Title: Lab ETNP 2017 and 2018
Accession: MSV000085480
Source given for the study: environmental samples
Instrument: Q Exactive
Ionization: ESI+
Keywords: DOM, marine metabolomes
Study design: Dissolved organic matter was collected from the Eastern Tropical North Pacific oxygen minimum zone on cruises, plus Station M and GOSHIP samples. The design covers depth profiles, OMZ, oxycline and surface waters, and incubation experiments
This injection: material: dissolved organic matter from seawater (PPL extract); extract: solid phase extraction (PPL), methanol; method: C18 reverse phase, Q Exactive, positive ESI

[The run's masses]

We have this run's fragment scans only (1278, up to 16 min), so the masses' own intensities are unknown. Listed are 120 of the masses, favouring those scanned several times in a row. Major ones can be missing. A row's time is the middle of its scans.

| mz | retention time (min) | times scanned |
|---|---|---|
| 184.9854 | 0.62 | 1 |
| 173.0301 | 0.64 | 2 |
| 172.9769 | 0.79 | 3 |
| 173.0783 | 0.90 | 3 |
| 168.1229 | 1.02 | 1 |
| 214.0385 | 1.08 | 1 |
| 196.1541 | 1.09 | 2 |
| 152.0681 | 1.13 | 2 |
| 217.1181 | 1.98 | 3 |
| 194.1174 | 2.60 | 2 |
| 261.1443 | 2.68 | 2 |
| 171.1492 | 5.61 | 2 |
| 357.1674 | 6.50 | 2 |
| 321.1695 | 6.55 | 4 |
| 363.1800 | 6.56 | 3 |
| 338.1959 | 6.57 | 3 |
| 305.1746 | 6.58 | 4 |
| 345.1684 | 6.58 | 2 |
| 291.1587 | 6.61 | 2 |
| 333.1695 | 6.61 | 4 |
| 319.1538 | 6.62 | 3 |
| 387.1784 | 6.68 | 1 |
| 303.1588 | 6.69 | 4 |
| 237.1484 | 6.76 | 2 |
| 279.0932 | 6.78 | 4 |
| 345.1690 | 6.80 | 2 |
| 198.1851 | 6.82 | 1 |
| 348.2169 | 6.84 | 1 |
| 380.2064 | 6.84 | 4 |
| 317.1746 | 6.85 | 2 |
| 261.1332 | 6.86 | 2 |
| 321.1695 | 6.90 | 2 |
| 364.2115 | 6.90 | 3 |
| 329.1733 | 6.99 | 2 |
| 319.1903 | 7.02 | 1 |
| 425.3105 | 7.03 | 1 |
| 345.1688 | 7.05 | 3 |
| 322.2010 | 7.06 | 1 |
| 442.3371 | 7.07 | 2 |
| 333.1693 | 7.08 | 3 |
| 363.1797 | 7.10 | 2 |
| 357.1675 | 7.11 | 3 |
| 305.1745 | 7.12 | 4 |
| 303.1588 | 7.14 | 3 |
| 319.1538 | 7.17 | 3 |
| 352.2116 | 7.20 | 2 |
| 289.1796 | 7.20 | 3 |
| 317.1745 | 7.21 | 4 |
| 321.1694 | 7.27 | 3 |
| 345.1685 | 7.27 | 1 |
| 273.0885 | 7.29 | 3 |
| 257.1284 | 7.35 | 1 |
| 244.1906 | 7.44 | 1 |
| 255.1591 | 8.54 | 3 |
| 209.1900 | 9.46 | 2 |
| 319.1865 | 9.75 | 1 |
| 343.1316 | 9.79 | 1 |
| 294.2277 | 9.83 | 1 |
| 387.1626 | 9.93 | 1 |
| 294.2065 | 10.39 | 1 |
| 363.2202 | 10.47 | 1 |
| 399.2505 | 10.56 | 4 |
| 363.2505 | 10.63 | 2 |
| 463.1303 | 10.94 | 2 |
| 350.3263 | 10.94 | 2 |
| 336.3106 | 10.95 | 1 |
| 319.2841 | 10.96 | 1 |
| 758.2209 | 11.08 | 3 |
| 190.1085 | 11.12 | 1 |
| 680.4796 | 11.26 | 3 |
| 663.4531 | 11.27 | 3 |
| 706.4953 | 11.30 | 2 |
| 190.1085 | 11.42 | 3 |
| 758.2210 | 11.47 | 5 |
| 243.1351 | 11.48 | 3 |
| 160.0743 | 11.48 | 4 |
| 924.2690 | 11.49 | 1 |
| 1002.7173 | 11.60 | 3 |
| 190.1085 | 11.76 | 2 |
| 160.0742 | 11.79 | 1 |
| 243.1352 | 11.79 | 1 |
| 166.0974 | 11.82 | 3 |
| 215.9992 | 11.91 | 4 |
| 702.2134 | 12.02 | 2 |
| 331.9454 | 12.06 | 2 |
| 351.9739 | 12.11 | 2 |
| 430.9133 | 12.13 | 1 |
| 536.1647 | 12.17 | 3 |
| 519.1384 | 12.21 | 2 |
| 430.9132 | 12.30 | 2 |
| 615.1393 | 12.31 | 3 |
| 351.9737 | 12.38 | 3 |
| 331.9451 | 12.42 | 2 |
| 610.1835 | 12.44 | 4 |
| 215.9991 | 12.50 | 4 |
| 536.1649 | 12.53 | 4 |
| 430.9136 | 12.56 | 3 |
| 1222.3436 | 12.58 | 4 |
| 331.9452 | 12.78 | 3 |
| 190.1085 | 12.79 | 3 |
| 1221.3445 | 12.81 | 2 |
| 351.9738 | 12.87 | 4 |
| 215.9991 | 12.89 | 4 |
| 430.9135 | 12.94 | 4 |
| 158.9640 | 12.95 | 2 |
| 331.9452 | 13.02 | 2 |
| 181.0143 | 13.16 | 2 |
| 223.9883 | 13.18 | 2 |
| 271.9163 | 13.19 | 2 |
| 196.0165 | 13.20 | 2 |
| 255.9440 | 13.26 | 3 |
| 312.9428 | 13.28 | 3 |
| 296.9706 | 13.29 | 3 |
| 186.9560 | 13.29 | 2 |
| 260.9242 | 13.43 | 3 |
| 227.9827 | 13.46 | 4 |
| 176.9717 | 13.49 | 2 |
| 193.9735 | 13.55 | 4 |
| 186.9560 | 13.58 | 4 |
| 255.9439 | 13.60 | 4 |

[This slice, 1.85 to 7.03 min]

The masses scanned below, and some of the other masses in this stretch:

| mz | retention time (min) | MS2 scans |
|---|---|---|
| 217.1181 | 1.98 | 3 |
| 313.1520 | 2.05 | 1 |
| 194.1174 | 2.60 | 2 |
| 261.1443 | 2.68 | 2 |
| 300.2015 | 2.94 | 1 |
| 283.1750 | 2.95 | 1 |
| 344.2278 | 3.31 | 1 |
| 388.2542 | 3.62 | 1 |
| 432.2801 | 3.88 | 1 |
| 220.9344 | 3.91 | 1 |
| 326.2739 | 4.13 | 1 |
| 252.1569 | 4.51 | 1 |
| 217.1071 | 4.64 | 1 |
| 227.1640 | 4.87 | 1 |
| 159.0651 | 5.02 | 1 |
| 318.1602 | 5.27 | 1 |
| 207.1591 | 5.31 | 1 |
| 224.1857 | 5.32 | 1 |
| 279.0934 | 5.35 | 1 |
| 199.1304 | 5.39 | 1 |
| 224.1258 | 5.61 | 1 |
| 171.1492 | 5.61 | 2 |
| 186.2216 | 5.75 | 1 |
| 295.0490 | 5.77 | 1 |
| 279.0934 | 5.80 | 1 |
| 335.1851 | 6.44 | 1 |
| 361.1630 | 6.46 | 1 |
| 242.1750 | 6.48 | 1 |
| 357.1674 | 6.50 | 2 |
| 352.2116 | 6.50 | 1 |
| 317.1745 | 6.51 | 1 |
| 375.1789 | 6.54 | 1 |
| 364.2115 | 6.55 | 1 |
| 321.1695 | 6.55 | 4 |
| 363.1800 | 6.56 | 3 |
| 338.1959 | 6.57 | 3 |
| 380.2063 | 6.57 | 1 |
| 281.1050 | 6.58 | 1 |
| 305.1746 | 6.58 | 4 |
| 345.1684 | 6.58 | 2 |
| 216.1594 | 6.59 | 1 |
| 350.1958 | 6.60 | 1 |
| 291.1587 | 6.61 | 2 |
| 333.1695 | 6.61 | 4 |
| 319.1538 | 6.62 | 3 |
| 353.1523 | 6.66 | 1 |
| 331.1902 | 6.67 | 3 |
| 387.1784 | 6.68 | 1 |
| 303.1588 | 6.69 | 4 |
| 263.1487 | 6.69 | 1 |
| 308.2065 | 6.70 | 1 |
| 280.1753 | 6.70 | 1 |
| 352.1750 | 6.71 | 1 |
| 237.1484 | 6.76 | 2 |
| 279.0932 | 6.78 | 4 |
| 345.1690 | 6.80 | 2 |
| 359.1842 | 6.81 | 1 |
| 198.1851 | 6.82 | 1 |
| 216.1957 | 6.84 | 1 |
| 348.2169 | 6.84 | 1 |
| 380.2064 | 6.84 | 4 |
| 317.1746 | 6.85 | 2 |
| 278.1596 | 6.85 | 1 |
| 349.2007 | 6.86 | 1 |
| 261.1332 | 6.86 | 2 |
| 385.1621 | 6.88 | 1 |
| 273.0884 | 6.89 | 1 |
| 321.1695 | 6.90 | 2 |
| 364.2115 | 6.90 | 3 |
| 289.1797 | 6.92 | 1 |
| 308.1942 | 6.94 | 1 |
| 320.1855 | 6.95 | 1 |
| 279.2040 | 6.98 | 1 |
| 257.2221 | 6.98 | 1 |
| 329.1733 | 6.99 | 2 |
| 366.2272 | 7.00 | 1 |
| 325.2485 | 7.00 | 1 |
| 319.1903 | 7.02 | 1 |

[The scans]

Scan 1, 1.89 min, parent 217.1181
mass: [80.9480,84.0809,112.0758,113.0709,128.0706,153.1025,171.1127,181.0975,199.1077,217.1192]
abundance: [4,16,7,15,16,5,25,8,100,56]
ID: Tentatively 1,3-bis(2-hydroxyethyl)-5,5-dimethylimidazolidine-2,4-dione, CC1(C)C(=O)N(CCO)C(=O)N1CCO (C9H16N2O4, [M+H]+). Confidence 0.52.
Assigned peaks: 84.0809 C5H10N+ | 112.0758 C6H10NO+ | 113.0709 C5H9N2O+ | 128.0706 C6H10NO2+ (loss of C3H7NO2) | 153.1025 C8H13N2O+ (loss of CH2O2 + H2O) | 171.1127 C8H15N2O2+ (loss of CH2O2) | 181.0975 C9H13N2O2+ (loss of 2 H2O) | 199.1077 C9H15N2O3+ (loss of H2O) | 217.1192 C9H17N2O4+ (precursor)
Ranked candidates for C9H16N2O4 [M+H]+: 1,3-bis(2-hydroxyethyl)-5,5-dimethylimidazolidine-2,4-dione, CC1(C)C(=O)N(CCO)C(=O)N1CCO (0.52) | 5-ethyl-1,3-bis(2-hydroxyethyl)imidazolidine-2,4-dione, CCC1C(=O)N(CCO)C(=O)N1CCO (0.05) | none of these (0.43)

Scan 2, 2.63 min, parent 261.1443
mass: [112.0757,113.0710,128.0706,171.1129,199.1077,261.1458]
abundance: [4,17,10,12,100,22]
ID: [M+H]+ of C11H20N2O5; a weak lead is CC1(C)C(=O)N(CCOCCO)C(=O)N1CCO or something close to it. Confidence 0.51.
Assigned peaks: 112.0757 C6H10NO+ | 113.0710 C5H9N2O+ | 128.0706 C6H10NO2+ | 171.1129 C8H15N2O2+ (loss of C3H6O3) | 199.1077 C9H15N2O3+ (loss of C2H6O2) | 261.1458 C11H21N2O5+ (precursor)
Ranked candidates for C11H20N2O5 [M+H]+: CC1(C)C(=O)N(CCOCCO)C(=O)N1CCO (0.36) | CC1(C)C(=O)N(CCO)C(=O)N1CCOCCO (0.22) | none of these (0.42)

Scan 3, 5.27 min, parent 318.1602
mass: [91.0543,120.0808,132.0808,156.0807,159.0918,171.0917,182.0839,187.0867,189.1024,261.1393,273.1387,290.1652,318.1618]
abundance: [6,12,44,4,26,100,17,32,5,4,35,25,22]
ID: Best ion formula, uncertain: C20H20N3O+. Confidence 0.86.
Assigned peaks: 91.0543 C7H7+ | 120.0808 C8H10N+ | 132.0808 C9H10N+ | 156.0807 C11H10N+ | 159.0918 C10H11N2+ | 171.0917 C11H11N2+ | 182.0839 C12H10N2+• | 187.0867 C11H11N2O+ | 189.1024 C11H13N2O+ | 261.1393 C18H17N2+ (loss of C2H3NO) | 273.1387 C19H17N2+ (loss of CH3NO) | 290.1652 C19H20N3+ (loss of CO) | 318.1618 C20H20N3O+ (precursor)

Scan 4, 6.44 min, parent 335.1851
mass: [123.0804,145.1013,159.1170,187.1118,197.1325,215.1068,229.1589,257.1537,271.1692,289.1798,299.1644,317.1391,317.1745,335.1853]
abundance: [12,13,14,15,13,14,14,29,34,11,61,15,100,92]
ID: The ion is C19H27O5+. Confidence 1.00.
Assigned peaks: 123.0804 C8H11O+ | 145.1013 C11H13+ | 159.1170 C12H15+ | 187.1118 C13H15O+ | 197.1325 C15H17+ | 215.1068 C14H15O2+ | 229.1589 C16H21O+ | 257.1537 C17H21O2+ (loss of C2H6O3) | 271.1692 C18H23O2+ (loss of CH2O2 + H2O) | 289.1798 C18H25O3+ (loss of CH2O2) | 299.1644 C19H23O3+ (loss of 2 H2O) | 317.1745 C19H25O4+ (loss of H2O) | 335.1853 C19H27O5+ (precursor)

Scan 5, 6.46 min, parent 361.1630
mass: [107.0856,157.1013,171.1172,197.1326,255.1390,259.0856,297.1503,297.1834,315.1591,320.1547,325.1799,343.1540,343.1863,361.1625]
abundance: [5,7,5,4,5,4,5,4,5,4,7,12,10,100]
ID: C20H25O6+; most likely C20H24O6 as [M+H]+. No structure assigned. This scan alone may not settle the call. Confidence 0.77.
Assigned peaks: 107.0856 C8H11+ | 157.1013 C12H13+ | 171.1172 C13H15+ | 197.1326 C15H17+ | 255.1390 C17H19O2+ | 315.1591 C19H23O4+ (loss of CH2O2) | 343.1540 C20H23O5+ (loss of H2O) | 361.1625 C20H25O6+ (precursor)

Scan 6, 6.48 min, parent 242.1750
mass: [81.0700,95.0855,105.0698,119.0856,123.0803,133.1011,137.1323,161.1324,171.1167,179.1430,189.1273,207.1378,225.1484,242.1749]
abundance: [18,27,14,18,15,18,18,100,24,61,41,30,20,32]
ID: The ion is C13H24NO3+. Confidence 0.99.
Assigned peaks: 81.0700 C6H9+ | 95.0855 C7H11+ | 105.0698 C8H9+ | 119.0856 C9H11+ | 123.0803 C8H11O+ | 133.1011 C10H13+ | 137.1323 C10H17+ | 161.1324 C12H17+ | 171.1167 C13H15+ | 179.1430 C12H19O+ (loss of CH5NO2) | 189.1273 C13H17O+ (loss of 2 H2O + NH3) | 207.1378 C13H19O2+ (loss of H2O + NH3) | 225.1484 C13H21O3+ (loss of NH3) | 242.1749 C13H24NO3+ (precursor)

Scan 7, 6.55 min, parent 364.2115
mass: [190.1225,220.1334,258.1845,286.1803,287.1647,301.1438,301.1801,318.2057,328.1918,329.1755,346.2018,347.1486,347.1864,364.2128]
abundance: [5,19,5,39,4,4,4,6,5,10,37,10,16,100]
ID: The ion is C20H30NO5+. Confidence 0.99.
Assigned peaks: 190.1225 C12H16NO+ | 220.1334 C13H18NO2+ | 258.1845 C17H24NO+ | 286.1803 C18H24NO2+ (loss of C2H6O3) | 287.1647 C18H23O3+ (loss of C2H7NO2) | 301.1438 C18H21O4+ | 301.1801 C19H25O3+ (loss of CH5NO2) | 318.2057 C19H28NO3+ (loss of CH2O2) | 328.1918 C20H26NO3+ (loss of 2 H2O) | 329.1755 C20H25O4+ (loss of H2O + NH3) | 346.2018 C20H28NO4+ (loss of H2O) | 347.1864 C20H27O5+ (loss of NH3) | 364.2128 C20H30NO5+ (precursor)

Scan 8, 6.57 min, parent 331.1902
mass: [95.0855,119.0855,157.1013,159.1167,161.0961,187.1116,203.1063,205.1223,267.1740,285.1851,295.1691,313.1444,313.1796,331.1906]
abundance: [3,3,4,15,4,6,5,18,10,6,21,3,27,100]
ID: The ion is C20H27O4+. Confidence 1.00.
Assigned peaks: 95.0855 C7H11+ | 119.0855 C9H11+ | 157.1013 C12H13+ | 159.1167 C12H15+ | 161.0961 C11H13O+ | 187.1116 C13H15O+ | 203.1063 C13H15O2+ | 205.1223 C13H17O2+ | 267.1740 C19H23O+ (loss of CH2O2 + H2O) | 285.1851 C19H25O2+ (loss of CH2O2) | 295.1691 C20H23O2+ (loss of 2 H2O) | 313.1796 C20H25O3+ (loss of H2O) | 331.1906 C20H27O4+ (precursor)

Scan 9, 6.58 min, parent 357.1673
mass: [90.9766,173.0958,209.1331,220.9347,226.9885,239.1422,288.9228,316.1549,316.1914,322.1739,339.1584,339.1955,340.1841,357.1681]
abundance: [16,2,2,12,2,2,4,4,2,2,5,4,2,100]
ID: Best ion formula, uncertain: C19H26NaO5+.

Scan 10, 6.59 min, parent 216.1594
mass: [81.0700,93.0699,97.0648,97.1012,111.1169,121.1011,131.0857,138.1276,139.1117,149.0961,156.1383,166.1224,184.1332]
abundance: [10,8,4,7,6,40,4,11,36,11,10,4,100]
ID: C11H22NO3+; most likely C11H21NO3 as [M+H]+. No structure assigned. Confidence 1.00.
Assigned peaks: 81.0700 C6H9+ | 93.0699 C7H9+ | 97.0648 C6H9O+ | 97.1012 C7H13+ | 111.1169 C8H15+ | 121.1011 C9H13+ | 131.0857 C10H11+ | 138.1276 C9H16N+ (loss of C2H6O3) | 139.1117 C9H15O+ (loss of C2H7NO2) | 149.0961 C10H13O+ | 156.1383 C9H18NO+ (loss of C2H4O2) | 166.1224 C10H16NO+ | 184.1332 C10H18NO2+ (loss of CH4O)

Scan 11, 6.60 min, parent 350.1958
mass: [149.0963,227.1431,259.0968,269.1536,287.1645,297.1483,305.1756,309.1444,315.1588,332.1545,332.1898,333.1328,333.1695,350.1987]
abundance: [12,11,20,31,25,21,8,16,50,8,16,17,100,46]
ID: C19H28NO5+; most likely C19H24O5 as [M+NH4]+. No structure assigned. Confidence 0.95.
Assigned peaks: 149.0963 C10H13O+ | 227.1431 C16H19O+ | 269.1536 C18H21O2+ | 287.1645 C18H23O3+ (loss of CH5NO2) | 297.1483 C19H21O3+ (loss of 2 H2O + NH3) | 305.1756 C18H25O4+ (loss of CH3NO) | 315.1588 C19H23O4+ (loss of H2O + NH3) | 333.1695 C19H25O5+ (loss of NH3) | 350.1987 C19H28NO5+ (precursor)

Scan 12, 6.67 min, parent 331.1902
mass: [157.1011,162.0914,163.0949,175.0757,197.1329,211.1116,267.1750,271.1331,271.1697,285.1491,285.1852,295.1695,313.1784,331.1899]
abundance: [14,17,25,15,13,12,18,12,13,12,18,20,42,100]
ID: The ion is C20H27O4+. Confidence 1.00.
Assigned peaks: 157.1011 C12H13+ | 175.0757 C11H11O2+ | 197.1329 C15H17+ | 211.1116 C15H15O+ | 267.1750 C19H23O+ (loss of CH2O2 + H2O) | 271.1331 C17H19O3+ (loss of C3H8O) | 271.1697 C18H23O2+ (loss of C2H4O2) | 285.1491 C18H21O3+ (loss of C2H6O) | 285.1852 C19H25O2+ (loss of CH2O2) | 295.1695 C20H23O2+ (loss of 2 H2O) | 313.1784 C20H25O3+ (loss of H2O) | 331.1899 C20H27O4+ (precursor)

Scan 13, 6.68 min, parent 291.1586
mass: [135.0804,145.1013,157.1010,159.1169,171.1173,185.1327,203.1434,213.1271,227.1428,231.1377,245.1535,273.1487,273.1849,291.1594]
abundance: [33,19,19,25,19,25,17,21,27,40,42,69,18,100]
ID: The ion is C17H23O4+. Confidence 1.00.
Assigned peaks: 135.0804 C9H11O+ | 145.1013 C11H13+ | 157.1010 C12H13+ | 159.1169 C12H15+ | 171.1173 C13H15+ | 185.1327 C14H17+ | 203.1434 C14H19O+ (loss of C3H4O3) | 213.1271 C15H17O+ (loss of C2H6O3) | 227.1428 C16H19O+ (loss of CH2O2 + H2O) | 231.1377 C15H19O2+ (loss of C2H4O2) | 245.1535 C16H21O2+ (loss of CH2O2) | 273.1487 C17H21O3+ (loss of H2O) | 291.1594 C17H23O4+ (precursor)

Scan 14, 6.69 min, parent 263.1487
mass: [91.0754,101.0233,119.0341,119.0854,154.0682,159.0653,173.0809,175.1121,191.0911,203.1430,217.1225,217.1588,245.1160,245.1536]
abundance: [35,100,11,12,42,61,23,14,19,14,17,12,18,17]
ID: C12H23O6+; most likely C12H22O6 as [M+H]+. No structure assigned. Confidence 0.96.
Assigned peaks: 91.0754 C4H11O2+ | 101.0233 C4H5O3+ | 119.0341 C4H7O4+ | 119.0854 C9H11+ | 159.0653 C7H11O4+ | 173.0809 C8H13O4+ (loss of C4H10O2) | 191.0911 C8H15O5+ (loss of C4H8O)

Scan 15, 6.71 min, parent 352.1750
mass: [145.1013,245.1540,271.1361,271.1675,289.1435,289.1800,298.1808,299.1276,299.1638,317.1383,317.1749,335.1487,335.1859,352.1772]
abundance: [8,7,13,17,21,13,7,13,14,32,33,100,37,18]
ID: C18H26NO6+; most likely C18H22O6 as [M+NH4]+. No structure assigned. Confidence 0.96.
Assigned peaks: 145.1013 C11H13+ | 245.1540 C16H21O2+ | 289.1435 C17H21O4+ (loss of CH5NO2) | 299.1276 C18H19O4+ (loss of 2 H2O + NH3) | 317.1383 C18H21O5+ (loss of H2O + NH3) | 335.1487 C18H23O6+ (loss of NH3) | 352.1772 C18H26NO6+ (precursor)

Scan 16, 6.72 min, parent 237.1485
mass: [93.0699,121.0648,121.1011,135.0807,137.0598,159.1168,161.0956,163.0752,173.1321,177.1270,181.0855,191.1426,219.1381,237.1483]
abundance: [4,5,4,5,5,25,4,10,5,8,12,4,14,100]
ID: C14H21O3+; most likely C14H20O3 as [M+H]+. No structure assigned. Confidence 0.90.
Assigned peaks: 93.0699 C7H9+ | 121.0648 C8H9O+ | 121.1011 C9H13+ | 135.0807 C9H11O+ | 137.0598 C8H9O2+ | 159.1168 C12H15+ (loss of C2H6O3) | 161.0956 C11H13O+ (loss of C3H8O2) | 163.0752 C10H11O2+ (loss of C4H10O) | 173.1321 C13H17+ (loss of CH2O2 + H2O) | 177.1270 C12H17O+ (loss of C2H4O2) | 181.0855 C10H13O3+ (loss of C4H8) | 191.1426 C13H19O+ (loss of CH2O2) | 219.1381 C14H19O2+ (loss of H2O) | 237.1483 C14H21O3+ (precursor)

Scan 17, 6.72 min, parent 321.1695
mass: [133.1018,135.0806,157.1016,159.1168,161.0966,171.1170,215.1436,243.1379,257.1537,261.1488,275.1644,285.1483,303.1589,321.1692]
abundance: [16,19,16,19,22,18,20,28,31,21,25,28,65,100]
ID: The ion is C18H25O5+. Confidence 1.00.
Assigned peaks: 133.1018 C10H13+ | 135.0806 C9H11O+ | 157.1016 C12H13+ | 159.1168 C12H15+ | 161.0966 C11H13O+ | 171.1170 C13H15+ | 215.1436 C15H19O+ | 243.1379 C16H19O2+ (loss of C2H6O3) | 257.1537 C17H21O2+ (loss of CH2O2 + H2O) | 261.1488 C16H21O3+ (loss of C2H4O2) | 275.1644 C17H23O3+ (loss of CH2O2) | 285.1483 C18H21O3+ (loss of 2 H2O) | 303.1589 C18H23O4+ (loss of H2O) | 321.1692 C18H25O5+ (precursor)

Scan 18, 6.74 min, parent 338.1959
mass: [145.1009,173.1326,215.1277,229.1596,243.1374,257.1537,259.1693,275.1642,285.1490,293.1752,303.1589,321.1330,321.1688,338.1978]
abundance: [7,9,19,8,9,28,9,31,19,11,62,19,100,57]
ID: C18H28NO5+; most likely C18H24O5 as [M+NH4]+. No structure assigned. Confidence 0.98.
Assigned peaks: 145.1009 C11H13+ | 173.1326 C13H17+ | 215.1277 C11H19O4+ | 229.1596 C16H21O+ | 243.1374 C16H19O2+ | 257.1537 C17H21O2+ | 259.1693 C17H23O2+ (loss of CH5NO3) | 275.1642 C17H23O3+ (loss of CH5NO2) | 285.1490 C18H21O3+ (loss of 2 H2O + NH3) | 293.1752 C17H25O4+ (loss of CH3NO) | 303.1589 C18H23O4+ (loss of H2O + NH3) | 321.1688 C18H25O5+ (loss of NH3) | 338.1978 C18H28NO5+ (precursor)

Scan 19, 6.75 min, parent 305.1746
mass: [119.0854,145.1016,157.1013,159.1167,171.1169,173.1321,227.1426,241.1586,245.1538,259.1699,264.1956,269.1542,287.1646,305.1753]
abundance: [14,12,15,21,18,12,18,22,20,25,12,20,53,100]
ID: The ion is C18H25O4+. Confidence 1.00.
Assigned peaks: 119.0854 C9H11+ | 145.1016 C11H13+ | 157.1013 C12H13+ | 159.1167 C12H15+ | 171.1169 C13H15+ | 173.1321 C13H17+ | 227.1426 C16H19O+ (loss of C2H6O3) | 241.1586 C17H21O+ (loss of CH2O2 + H2O) | 245.1538 C16H21O2+ (loss of C2H4O2) | 259.1699 C17H23O2+ (loss of CH2O2) | 269.1542 C18H21O2+ (loss of 2 H2O) | 287.1646 C18H23O3+ (loss of H2O) | 305.1753 C18H25O4+ (precursor)

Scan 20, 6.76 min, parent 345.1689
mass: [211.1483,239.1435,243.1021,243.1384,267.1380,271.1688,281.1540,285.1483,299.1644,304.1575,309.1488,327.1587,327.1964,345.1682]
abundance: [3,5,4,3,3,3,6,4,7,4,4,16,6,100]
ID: The ion is C20H25O5+. Confidence 1.00.
Assigned peaks: 211.1483 C16H19+ | 239.1435 C17H19O+ | 243.1021 C15H15O3+ | 243.1384 C16H19O2+ | 267.1380 C18H19O2+ (loss of C2H6O3) | 271.1688 C18H23O2+ (loss of C2H2O3) | 281.1540 C19H21O2+ (loss of CH2O2 + H2O) | 285.1483 C18H21O3+ (loss of C2H4O2) | 299.1644 C19H23O3+ (loss of CH2O2) | 309.1488 C20H21O3+ (loss of 2 H2O) | 327.1587 C20H23O4+ (loss of H2O) | 345.1682 C20H25O5+ (precursor)

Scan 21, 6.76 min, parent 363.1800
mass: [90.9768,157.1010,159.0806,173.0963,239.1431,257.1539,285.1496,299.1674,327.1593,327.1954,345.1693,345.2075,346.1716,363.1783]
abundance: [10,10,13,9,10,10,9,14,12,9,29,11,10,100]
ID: The ion is C20H27O6+. Confidence 1.00.
Assigned peaks: 157.1010 C12H13+ | 159.0806 C11H11O+ | 173.0963 C12H13O+ | 239.1431 C17H19O+ | 257.1539 C17H21O2+ | 285.1496 C18H21O3+ (loss of C2H6O3) | 327.1593 C20H23O4+ (loss of 2 H2O) | 345.1693 C20H25O5+ (loss of H2O) | 363.1783 C20H27O6+ (precursor)

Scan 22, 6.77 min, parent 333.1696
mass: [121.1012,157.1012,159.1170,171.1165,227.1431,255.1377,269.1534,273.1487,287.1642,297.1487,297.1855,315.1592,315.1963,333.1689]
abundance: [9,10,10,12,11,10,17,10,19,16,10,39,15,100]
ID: Appears at about the same time as scan 11, and together they fit one molecule, C19H24O5, as [M+NH4]+ there and [M+H]+ here. The ion is then C19H25O5+.
Assigned peaks: 121.1012 C9H13+ | 157.1012 C12H13+ | 159.1170 C12H15+ | 171.1165 C13H15+ | 227.1431 C16H19O+ | 255.1377 C17H19O2+ (loss of C2H6O3) | 269.1534 C18H21O2+ (loss of CH2O2 + H2O) | 273.1487 C17H21O3+ (loss of C2H4O2) | 287.1642 C18H23O3+ (loss of CH2O2) | 297.1487 C19H21O3+ (loss of 2 H2O) | 315.1592 C19H23O4+ (loss of H2O) | 333.1689 C19H25O5+ (precursor)

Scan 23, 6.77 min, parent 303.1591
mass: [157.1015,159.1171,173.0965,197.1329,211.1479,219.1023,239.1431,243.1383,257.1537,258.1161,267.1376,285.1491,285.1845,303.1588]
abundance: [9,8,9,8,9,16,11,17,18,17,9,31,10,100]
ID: The ion is C18H23O4+. Confidence 0.99.
Assigned peaks: 157.1015 C12H13+ | 159.1171 C12H15+ | 173.0965 C12H13O+ | 197.1329 C15H17+ | 211.1479 C16H19+ (loss of C2H4O4) | 219.1023 C13H15O3+ (loss of C5H8O) | 239.1431 C17H19O+ (loss of CH2O2 + H2O) | 243.1383 C16H19O2+ (loss of C2H4O2) | 257.1537 C17H21O2+ (loss of CH2O2) | 267.1376 C18H19O2+ (loss of 2 H2O) | 285.1491 C18H21O3+ (loss of H2O) | 303.1588 C18H23O4+ (precursor)

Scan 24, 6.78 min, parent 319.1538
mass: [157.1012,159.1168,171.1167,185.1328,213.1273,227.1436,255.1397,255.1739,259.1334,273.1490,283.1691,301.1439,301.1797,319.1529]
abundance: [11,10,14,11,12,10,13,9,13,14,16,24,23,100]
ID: The ion is C18H23O5+. Confidence 1.00.
Assigned peaks: 157.1012 C12H13+ | 159.1168 C12H15+ | 171.1167 C13H15+ | 185.1328 C14H17+ | 213.1273 C15H17O+ | 227.1436 C16H19O+ (loss of C2H4O4) | 259.1334 C16H19O3+ (loss of C2H4O2) | 273.1490 C17H21O3+ (loss of CH2O2) | 301.1439 C18H21O4+ (loss of H2O) | 319.1529 C18H23O5+ (precursor)

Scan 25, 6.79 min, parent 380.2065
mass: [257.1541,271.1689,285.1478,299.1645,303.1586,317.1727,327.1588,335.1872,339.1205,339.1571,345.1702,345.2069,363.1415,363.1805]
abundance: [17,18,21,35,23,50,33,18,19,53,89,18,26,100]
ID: C20H30NO6+; most likely C20H26O6 as [M+NH4]+. No structure assigned. Confidence 0.95.
Assigned peaks: 257.1541 C17H21O2+ | 271.1689 C18H23O2+ | 285.1478 C18H21O3+ | 299.1645 C19H23O3+ | 303.1586 C18H23O4+ (loss of C2H7NO2) | 327.1588 C20H23O4+ (loss of 2 H2O + NH3) | 345.1702 C20H25O5+ (loss of H2O + NH3) | 363.1805 C20H27O6+ (loss of NH3)

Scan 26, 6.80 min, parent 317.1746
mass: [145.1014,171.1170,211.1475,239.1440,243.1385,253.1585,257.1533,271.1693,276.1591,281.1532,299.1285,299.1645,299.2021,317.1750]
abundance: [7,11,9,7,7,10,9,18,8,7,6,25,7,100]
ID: The ion is C19H25O4+. Confidence 1.00.
Assigned peaks: 145.1014 C11H13+ | 171.1170 C13H15+ | 211.1475 C16H19+ | 239.1440 C17H19O+ (loss of C2H6O3) | 243.1385 C16H19O2+ (loss of C3H6O2) | 253.1585 C18H21O+ (loss of CH2O2 + H2O) | 257.1533 C17H21O2+ (loss of C2H4O2) | 271.1693 C18H23O2+ (loss of CH2O2) | 281.1532 C19H21O2+ (loss of 2 H2O) | 299.1645 C19H23O3+ (loss of H2O) | 317.1750 C19H25O4+ (precursor)

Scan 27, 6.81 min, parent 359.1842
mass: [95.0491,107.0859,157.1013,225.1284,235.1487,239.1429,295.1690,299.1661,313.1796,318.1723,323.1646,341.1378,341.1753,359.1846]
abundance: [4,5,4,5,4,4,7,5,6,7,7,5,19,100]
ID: Best ion formula, uncertain: C21H27O5+. Confidence 0.84.
Assigned peaks: 95.0491 C6H7O+ | 107.0859 C8H11+ | 157.1013 C12H13+ | 225.1284 C16H17O+ | 235.1487 C18H19+ | 239.1429 C17H19O+ | 295.1690 C20H23O2+ (loss of CH2O2 + H2O) | 313.1796 C20H25O3+ (loss of CH2O2) | 323.1646 C21H23O3+ (loss of 2 H2O) | 341.1753 C21H25O4+ (loss of H2O) | 359.1846 C21H27O5+ (precursor)

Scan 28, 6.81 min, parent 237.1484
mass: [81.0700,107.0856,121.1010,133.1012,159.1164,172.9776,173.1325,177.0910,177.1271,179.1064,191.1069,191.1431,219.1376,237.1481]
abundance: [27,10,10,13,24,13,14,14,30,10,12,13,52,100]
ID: C14H21O3+; most likely C14H20O3 as [M+H]+. No structure assigned. Confidence 0.86.
Assigned peaks: 81.0700 C6H9+ | 107.0856 C8H11+ | 121.1010 C9H13+ | 133.1012 C10H13+ | 159.1164 C12H15+ (loss of C2H6O3) | 173.1325 C13H17+ (loss of CH2O2 + H2O) | 177.0910 C11H13O2+ (loss of C3H8O) | 177.1271 C12H17O+ (loss of C2H4O2) | 179.1064 C11H15O2+ (loss of C3H6O) | 191.1069 C12H15O2+ (loss of C2H6O) | 191.1431 C13H19O+ (loss of CH2O2) | 219.1376 C14H19O2+ (loss of H2O) | 237.1481 C14H21O3+ (precursor)

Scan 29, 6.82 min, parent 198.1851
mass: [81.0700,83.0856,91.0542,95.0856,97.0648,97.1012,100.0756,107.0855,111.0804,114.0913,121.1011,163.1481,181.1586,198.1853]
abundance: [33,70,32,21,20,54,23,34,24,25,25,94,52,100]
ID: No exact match. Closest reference: 3-hydroxylauric acid, CCCCCCCCCC(O)CC(=O)O ([M+H-H2O]+ 199.1693), shifted by -0.9840 (+HN -O). That gives C12H24NO+. Most simply O replaced by NH (such as acid to amide), position undetermined.
Assigned peaks: 81.0700 C6H9+ | 83.0856 C6H11+ | 95.0856 C7H11+ | 97.0648 C6H9O+ | 97.1012 C7H13+ | 100.0756 C5H10NO+ (loss of C7H14) | 107.0855 C8H11+ | 111.0804 C7H11O+ (loss of C5H13N) | 114.0913 C6H12NO+ (loss of C6H12) | 121.1011 C9H13+ | 163.1481 C12H19+ (loss of H2O + NH3) | 181.1586 C12H21O+ (loss of NH3) | 198.1853 C12H24NO+ (precursor)

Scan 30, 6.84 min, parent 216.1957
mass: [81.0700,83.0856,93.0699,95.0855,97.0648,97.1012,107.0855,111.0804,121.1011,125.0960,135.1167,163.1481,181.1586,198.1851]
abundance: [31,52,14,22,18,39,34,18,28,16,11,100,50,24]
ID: The ion is C12H26NO2+. Confidence 1.00.
Assigned peaks: 81.0700 C6H9+ | 83.0856 C6H11+ | 93.0699 C7H9+ | 95.0855 C7H11+ | 97.0648 C6H9O+ | 97.1012 C7H13+ | 107.0855 C8H11+ | 111.0804 C7H11O+ | 121.1011 C9H13+ | 135.1167 C10H15+ | 163.1481 C12H19+ (loss of 2 H2O + NH3) | 181.1586 C12H21O+ (loss of H2O + NH3) | 198.1851 C12H24NO+ (loss of H2O)

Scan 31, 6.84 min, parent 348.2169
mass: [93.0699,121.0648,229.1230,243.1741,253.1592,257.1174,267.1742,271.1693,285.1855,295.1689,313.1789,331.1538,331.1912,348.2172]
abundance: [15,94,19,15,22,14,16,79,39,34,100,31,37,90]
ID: The ion is C20H30NO4+. Confidence 1.00.
Assigned peaks: 93.0699 C7H9+ | 121.0648 C8H9O+ | 229.1230 C15H17O2+ | 243.1741 C17H23O+ | 253.1592 C18H21O+ | 267.1742 C19H23O+ | 271.1693 C18H23O2+ (loss of C2H7NO2) | 285.1855 C19H25O2+ (loss of CH5NO2) | 295.1689 C20H23O2+ (loss of 2 H2O + NH3) | 313.1789 C20H25O3+ (loss of H2O + NH3) | 331.1912 C20H27O4+ (loss of NH3) | 348.2172 C20H30NO4+ (precursor)

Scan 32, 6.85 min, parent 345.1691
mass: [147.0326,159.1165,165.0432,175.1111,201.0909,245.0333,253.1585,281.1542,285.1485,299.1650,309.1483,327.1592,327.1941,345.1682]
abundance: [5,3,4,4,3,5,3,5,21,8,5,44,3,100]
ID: Comes out with scan 25, and together they fit one molecule, C20H26O6, as [M+NH4]+ there and [M+H-H2O]+ here. The ion is then C20H25O5+.
Assigned peaks: 159.1165 C12H15+ | 175.1111 C12H15O+ | 201.0909 C13H13O2+ | 253.1585 C18H21O+ (loss of C2H4O4) | 281.1542 C19H21O2+ (loss of CH2O2 + H2O) | 285.1485 C18H21O3+ (loss of C2H4O2) | 299.1650 C19H23O3+ (loss of CH2O2) | 309.1483 C20H21O3+ (loss of 2 H2O) | 327.1592 C20H23O4+ (loss of H2O) | 345.1682 C20H25O5+ (precursor)

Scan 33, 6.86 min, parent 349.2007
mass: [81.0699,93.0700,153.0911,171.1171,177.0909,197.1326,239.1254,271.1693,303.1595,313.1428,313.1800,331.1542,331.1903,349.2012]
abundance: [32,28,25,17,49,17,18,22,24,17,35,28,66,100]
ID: The ion is C20H29O5+. Confidence 0.99.
Assigned peaks: 81.0699 C6H9+ | 93.0700 C7H9+ | 153.0911 C9H13O2+ | 171.1171 C13H15+ | 177.0909 C11H13O2+ | 197.1326 C15H17+ | 271.1693 C18H23O2+ (loss of C2H6O3) | 303.1595 C18H23O4+ (loss of C2H6O) | 313.1800 C20H25O3+ (loss of 2 H2O) | 331.1903 C20H27O4+ (loss of H2O) | 349.2012 C20H29O5+ (precursor)

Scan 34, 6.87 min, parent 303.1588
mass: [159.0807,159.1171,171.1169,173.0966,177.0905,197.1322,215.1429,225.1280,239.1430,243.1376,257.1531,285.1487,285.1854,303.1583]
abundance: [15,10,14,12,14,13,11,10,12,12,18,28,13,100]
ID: The ion is C18H23O4+. Confidence 0.99.
Assigned peaks: 159.0807 C11H11O+ | 159.1171 C12H15+ | 171.1169 C13H15+ | 173.0966 C12H13O+ | 177.0905 C11H13O2+ | 197.1322 C15H17+ | 215.1429 C15H19O+ (loss of C3H4O3) | 225.1280 C16H17O+ (loss of C2H6O3) | 239.1430 C17H19O+ (loss of CH2O2 + H2O) | 243.1376 C16H19O2+ (loss of C2H4O2) | 257.1531 C17H21O2+ (loss of CH2O2) | 285.1487 C18H21O3+ (loss of H2O) | 303.1583 C18H23O4+ (precursor)

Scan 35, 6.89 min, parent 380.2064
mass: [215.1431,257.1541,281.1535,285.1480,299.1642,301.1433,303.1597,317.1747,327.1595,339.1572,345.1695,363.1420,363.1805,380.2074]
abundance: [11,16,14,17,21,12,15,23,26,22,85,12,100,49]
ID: C20H30NO6+; most likely C20H26O6 as [M+NH4]+. No structure assigned. Confidence 0.99.
Assigned peaks: 215.1431 C15H19O+ | 257.1541 C17H21O2+ | 281.1535 C19H21O2+ | 285.1480 C18H21O3+ | 299.1642 C19H23O3+ | 301.1433 C18H21O4+ | 303.1597 C18H23O4+ (loss of C2H7NO2) | 317.1747 C19H25O4+ (loss of CH5NO2) | 327.1595 C20H23O4+ (loss of 2 H2O + NH3) | 345.1695 C20H25O5+ (loss of H2O + NH3) | 363.1805 C20H27O6+ (loss of NH3) | 380.2074 C20H30NO6+ (precursor)

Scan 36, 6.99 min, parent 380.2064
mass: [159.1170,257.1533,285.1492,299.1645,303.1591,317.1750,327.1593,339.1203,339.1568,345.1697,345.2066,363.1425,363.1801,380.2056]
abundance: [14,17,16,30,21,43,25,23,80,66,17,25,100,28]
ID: C20H30NO6+; most likely C20H26O6 as [M+NH4]+. No structure assigned. Confidence 0.91.
Assigned peaks: 159.1170 C12H15+ | 257.1533 C17H21O2+ | 285.1492 C18H21O3+ | 299.1645 C19H23O3+ | 303.1591 C18H23O4+ (loss of C2H7NO2) | 317.1750 C19H25O4+ (loss of CH5NO2) | 327.1593 C20H23O4+ (loss of 2 H2O + NH3) | 345.1697 C20H25O5+ (loss of H2O + NH3) | 363.1801 C20H27O6+ (loss of NH3) | 380.2056 C20H30NO6+ (precursor)

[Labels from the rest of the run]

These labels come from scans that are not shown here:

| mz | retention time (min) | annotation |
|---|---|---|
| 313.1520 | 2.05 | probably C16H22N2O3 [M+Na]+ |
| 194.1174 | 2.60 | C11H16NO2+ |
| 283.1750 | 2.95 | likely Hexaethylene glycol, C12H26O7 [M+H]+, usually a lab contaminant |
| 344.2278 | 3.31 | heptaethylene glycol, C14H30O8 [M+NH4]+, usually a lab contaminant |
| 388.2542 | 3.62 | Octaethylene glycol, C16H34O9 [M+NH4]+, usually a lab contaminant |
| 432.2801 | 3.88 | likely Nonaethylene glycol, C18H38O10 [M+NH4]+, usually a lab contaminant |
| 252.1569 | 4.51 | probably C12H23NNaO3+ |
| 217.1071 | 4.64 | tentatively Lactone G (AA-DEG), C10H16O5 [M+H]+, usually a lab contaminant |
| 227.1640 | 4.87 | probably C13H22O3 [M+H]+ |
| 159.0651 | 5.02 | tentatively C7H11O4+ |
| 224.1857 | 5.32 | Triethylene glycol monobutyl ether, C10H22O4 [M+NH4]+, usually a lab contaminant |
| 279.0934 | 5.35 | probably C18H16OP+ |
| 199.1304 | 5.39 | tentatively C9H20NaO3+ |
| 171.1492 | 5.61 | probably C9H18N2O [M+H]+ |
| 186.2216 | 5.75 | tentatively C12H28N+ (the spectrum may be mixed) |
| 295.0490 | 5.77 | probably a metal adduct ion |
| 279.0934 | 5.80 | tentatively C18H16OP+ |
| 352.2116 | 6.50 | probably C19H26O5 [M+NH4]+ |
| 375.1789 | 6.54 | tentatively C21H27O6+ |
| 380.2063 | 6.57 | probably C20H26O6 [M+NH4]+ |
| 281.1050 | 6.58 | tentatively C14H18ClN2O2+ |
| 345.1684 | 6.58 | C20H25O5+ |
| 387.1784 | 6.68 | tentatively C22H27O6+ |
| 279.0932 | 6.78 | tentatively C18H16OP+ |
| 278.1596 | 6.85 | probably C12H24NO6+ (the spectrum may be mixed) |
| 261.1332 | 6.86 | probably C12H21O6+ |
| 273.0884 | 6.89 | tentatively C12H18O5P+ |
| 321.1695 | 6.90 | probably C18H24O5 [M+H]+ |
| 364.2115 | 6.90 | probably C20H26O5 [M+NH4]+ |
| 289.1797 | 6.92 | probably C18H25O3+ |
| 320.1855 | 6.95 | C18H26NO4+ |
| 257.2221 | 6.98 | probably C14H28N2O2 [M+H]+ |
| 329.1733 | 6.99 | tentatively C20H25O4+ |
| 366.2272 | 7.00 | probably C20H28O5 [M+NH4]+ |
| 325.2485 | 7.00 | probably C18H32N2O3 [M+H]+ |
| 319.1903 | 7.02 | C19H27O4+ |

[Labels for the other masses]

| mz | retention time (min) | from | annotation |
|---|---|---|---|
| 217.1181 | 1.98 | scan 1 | tentatively 1,3-bis(2-hydroxyethyl)-5,5-dimethylimidazolidine-2,4-dione, C9H16N2O4 [M+H]+, usually a lab contaminant |
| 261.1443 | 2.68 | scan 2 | tentatively CC1(C)C(=O)N(CCOCCO)C(=O)N1CCO or an isomer, C11H20N2O5 [M+H]+ |
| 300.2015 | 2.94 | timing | probably [M+NH4]+ of the molecule that gives 283.1750 (likely Hexaethylene glycol), usually a lab contaminant |
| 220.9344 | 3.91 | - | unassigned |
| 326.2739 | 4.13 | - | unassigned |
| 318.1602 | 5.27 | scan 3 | tentatively C20H20N3O+ |
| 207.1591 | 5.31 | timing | probably [M+H]+ of the molecule that gives 224.1857 (Triethylene glycol monobutyl ether), usually a lab contaminant |
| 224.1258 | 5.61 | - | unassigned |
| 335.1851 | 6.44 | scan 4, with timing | probably [M+H]+ of the molecule that gives 352.2116 (C19H26O5) |
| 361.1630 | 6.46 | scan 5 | probably C20H24O6 [M+H]+ |
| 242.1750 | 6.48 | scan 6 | C13H24NO3+ |
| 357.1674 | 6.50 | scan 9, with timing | probably [M+Na]+ of the molecule that gives 352.2116 (C19H26O5) |
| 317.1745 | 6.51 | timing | probably [M+H-H2O]+ of the molecule that gives 352.2116 (C19H26O5) |
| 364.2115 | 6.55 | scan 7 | C20H30NO5+ |
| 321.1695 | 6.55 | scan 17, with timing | probably [M+H]+ of the molecule that gives 338.1959 (C18H24O5) |
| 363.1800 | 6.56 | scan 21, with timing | probably [M+H]+ of the molecule that gives 380.2063 (C20H26O6) |
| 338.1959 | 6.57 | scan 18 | probably C18H24O5 [M+NH4]+ |
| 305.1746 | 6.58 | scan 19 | C18H25O4+ |
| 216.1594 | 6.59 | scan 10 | probably C11H21NO3 [M+H]+ |
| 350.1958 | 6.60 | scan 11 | probably C19H24O5 [M+NH4]+ |
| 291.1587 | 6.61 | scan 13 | C17H23O4+ |
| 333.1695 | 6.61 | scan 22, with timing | probably [M+H]+ of the molecule that gives 350.1958 (C19H24O5) |
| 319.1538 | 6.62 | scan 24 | C18H23O5+ |
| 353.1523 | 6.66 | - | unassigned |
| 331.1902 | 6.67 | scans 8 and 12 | C20H27O4+ |
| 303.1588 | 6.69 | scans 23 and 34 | C18H23O4+ |
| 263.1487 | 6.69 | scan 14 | probably C12H22O6 [M+H]+ |
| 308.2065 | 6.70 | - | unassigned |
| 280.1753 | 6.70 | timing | probably [M+NH4]+ of the molecule that gives 263.1487 (C12H22O6) |
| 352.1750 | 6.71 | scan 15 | probably C18H22O6 [M+NH4]+ |
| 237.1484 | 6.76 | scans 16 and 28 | probably C14H20O3 [M+H]+ |
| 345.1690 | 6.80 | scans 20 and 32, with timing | probably [M+H-H2O]+ of the molecule that gives 380.2064 (C20H26O6) |
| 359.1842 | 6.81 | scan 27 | tentatively C21H27O5+ |
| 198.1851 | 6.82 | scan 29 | C12H24NO+ |
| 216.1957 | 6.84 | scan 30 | C12H26NO2+ |
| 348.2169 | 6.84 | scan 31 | C20H30NO4+ |
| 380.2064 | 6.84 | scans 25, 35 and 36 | probably C20H26O6 [M+NH4]+ |
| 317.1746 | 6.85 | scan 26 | C19H25O4+ |
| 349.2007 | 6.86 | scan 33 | C20H29O5+ |
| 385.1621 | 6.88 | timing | probably [M+Na]+ of the molecule that gives 380.2064 (C20H26O6) |
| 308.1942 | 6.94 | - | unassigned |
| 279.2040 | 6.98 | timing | probably [M+Na]+ of the molecule that gives 257.2221 (C14H28N2O2) |

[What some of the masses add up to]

- At 2.95 min, 2 masses probably come from one molecule, likely Hexaethylene glycol (C12H26O7), usually a lab contaminant: 283.1750 [M+H]+ and 300.2015 [M+NH4]+.
- At 5.32 min, 2 masses probably come from one molecule, Triethylene glycol monobutyl ether (C10H22O4), usually a lab contaminant: 224.1857 [M+NH4]+ and 207.1591 [M+H]+.
- At 6.50 min, 4 masses probably come from one molecule, C19H26O5: 352.2116 [M+NH4]+, 335.1851 [M+H]+, 357.1674 [M+Na]+ and 317.1745 [M+H-H2O]+.
- At 6.57 min, 2 masses probably come from one molecule, C18H24O5: 338.1959 [M+NH4]+ and 321.1695 [M+H]+.
- At 6.57 min, 2 masses probably come from one molecule, C20H26O6: 380.2063 [M+NH4]+ and 363.1800 [M+H]+.
- At 6.60 min, 2 masses probably come from one molecule, C19H24O5: 350.1958 [M+NH4]+ and 333.1695 [M+H]+.
- At 6.69 min, 2 masses probably come from one molecule, C12H22O6: 263.1487 [M+H]+ and 280.1753 [M+NH4]+.
- At 6.84 min, 3 masses probably come from one molecule, C20H26O6: 380.2064 [M+NH4]+, 385.1621 [M+Na]+ and 345.1690 [M+H-H2O]+.
- At 6.98 min, 2 masses probably come from one molecule, C14H28N2O2: 257.2221 [M+H]+ and 279.2040 [M+Na]+.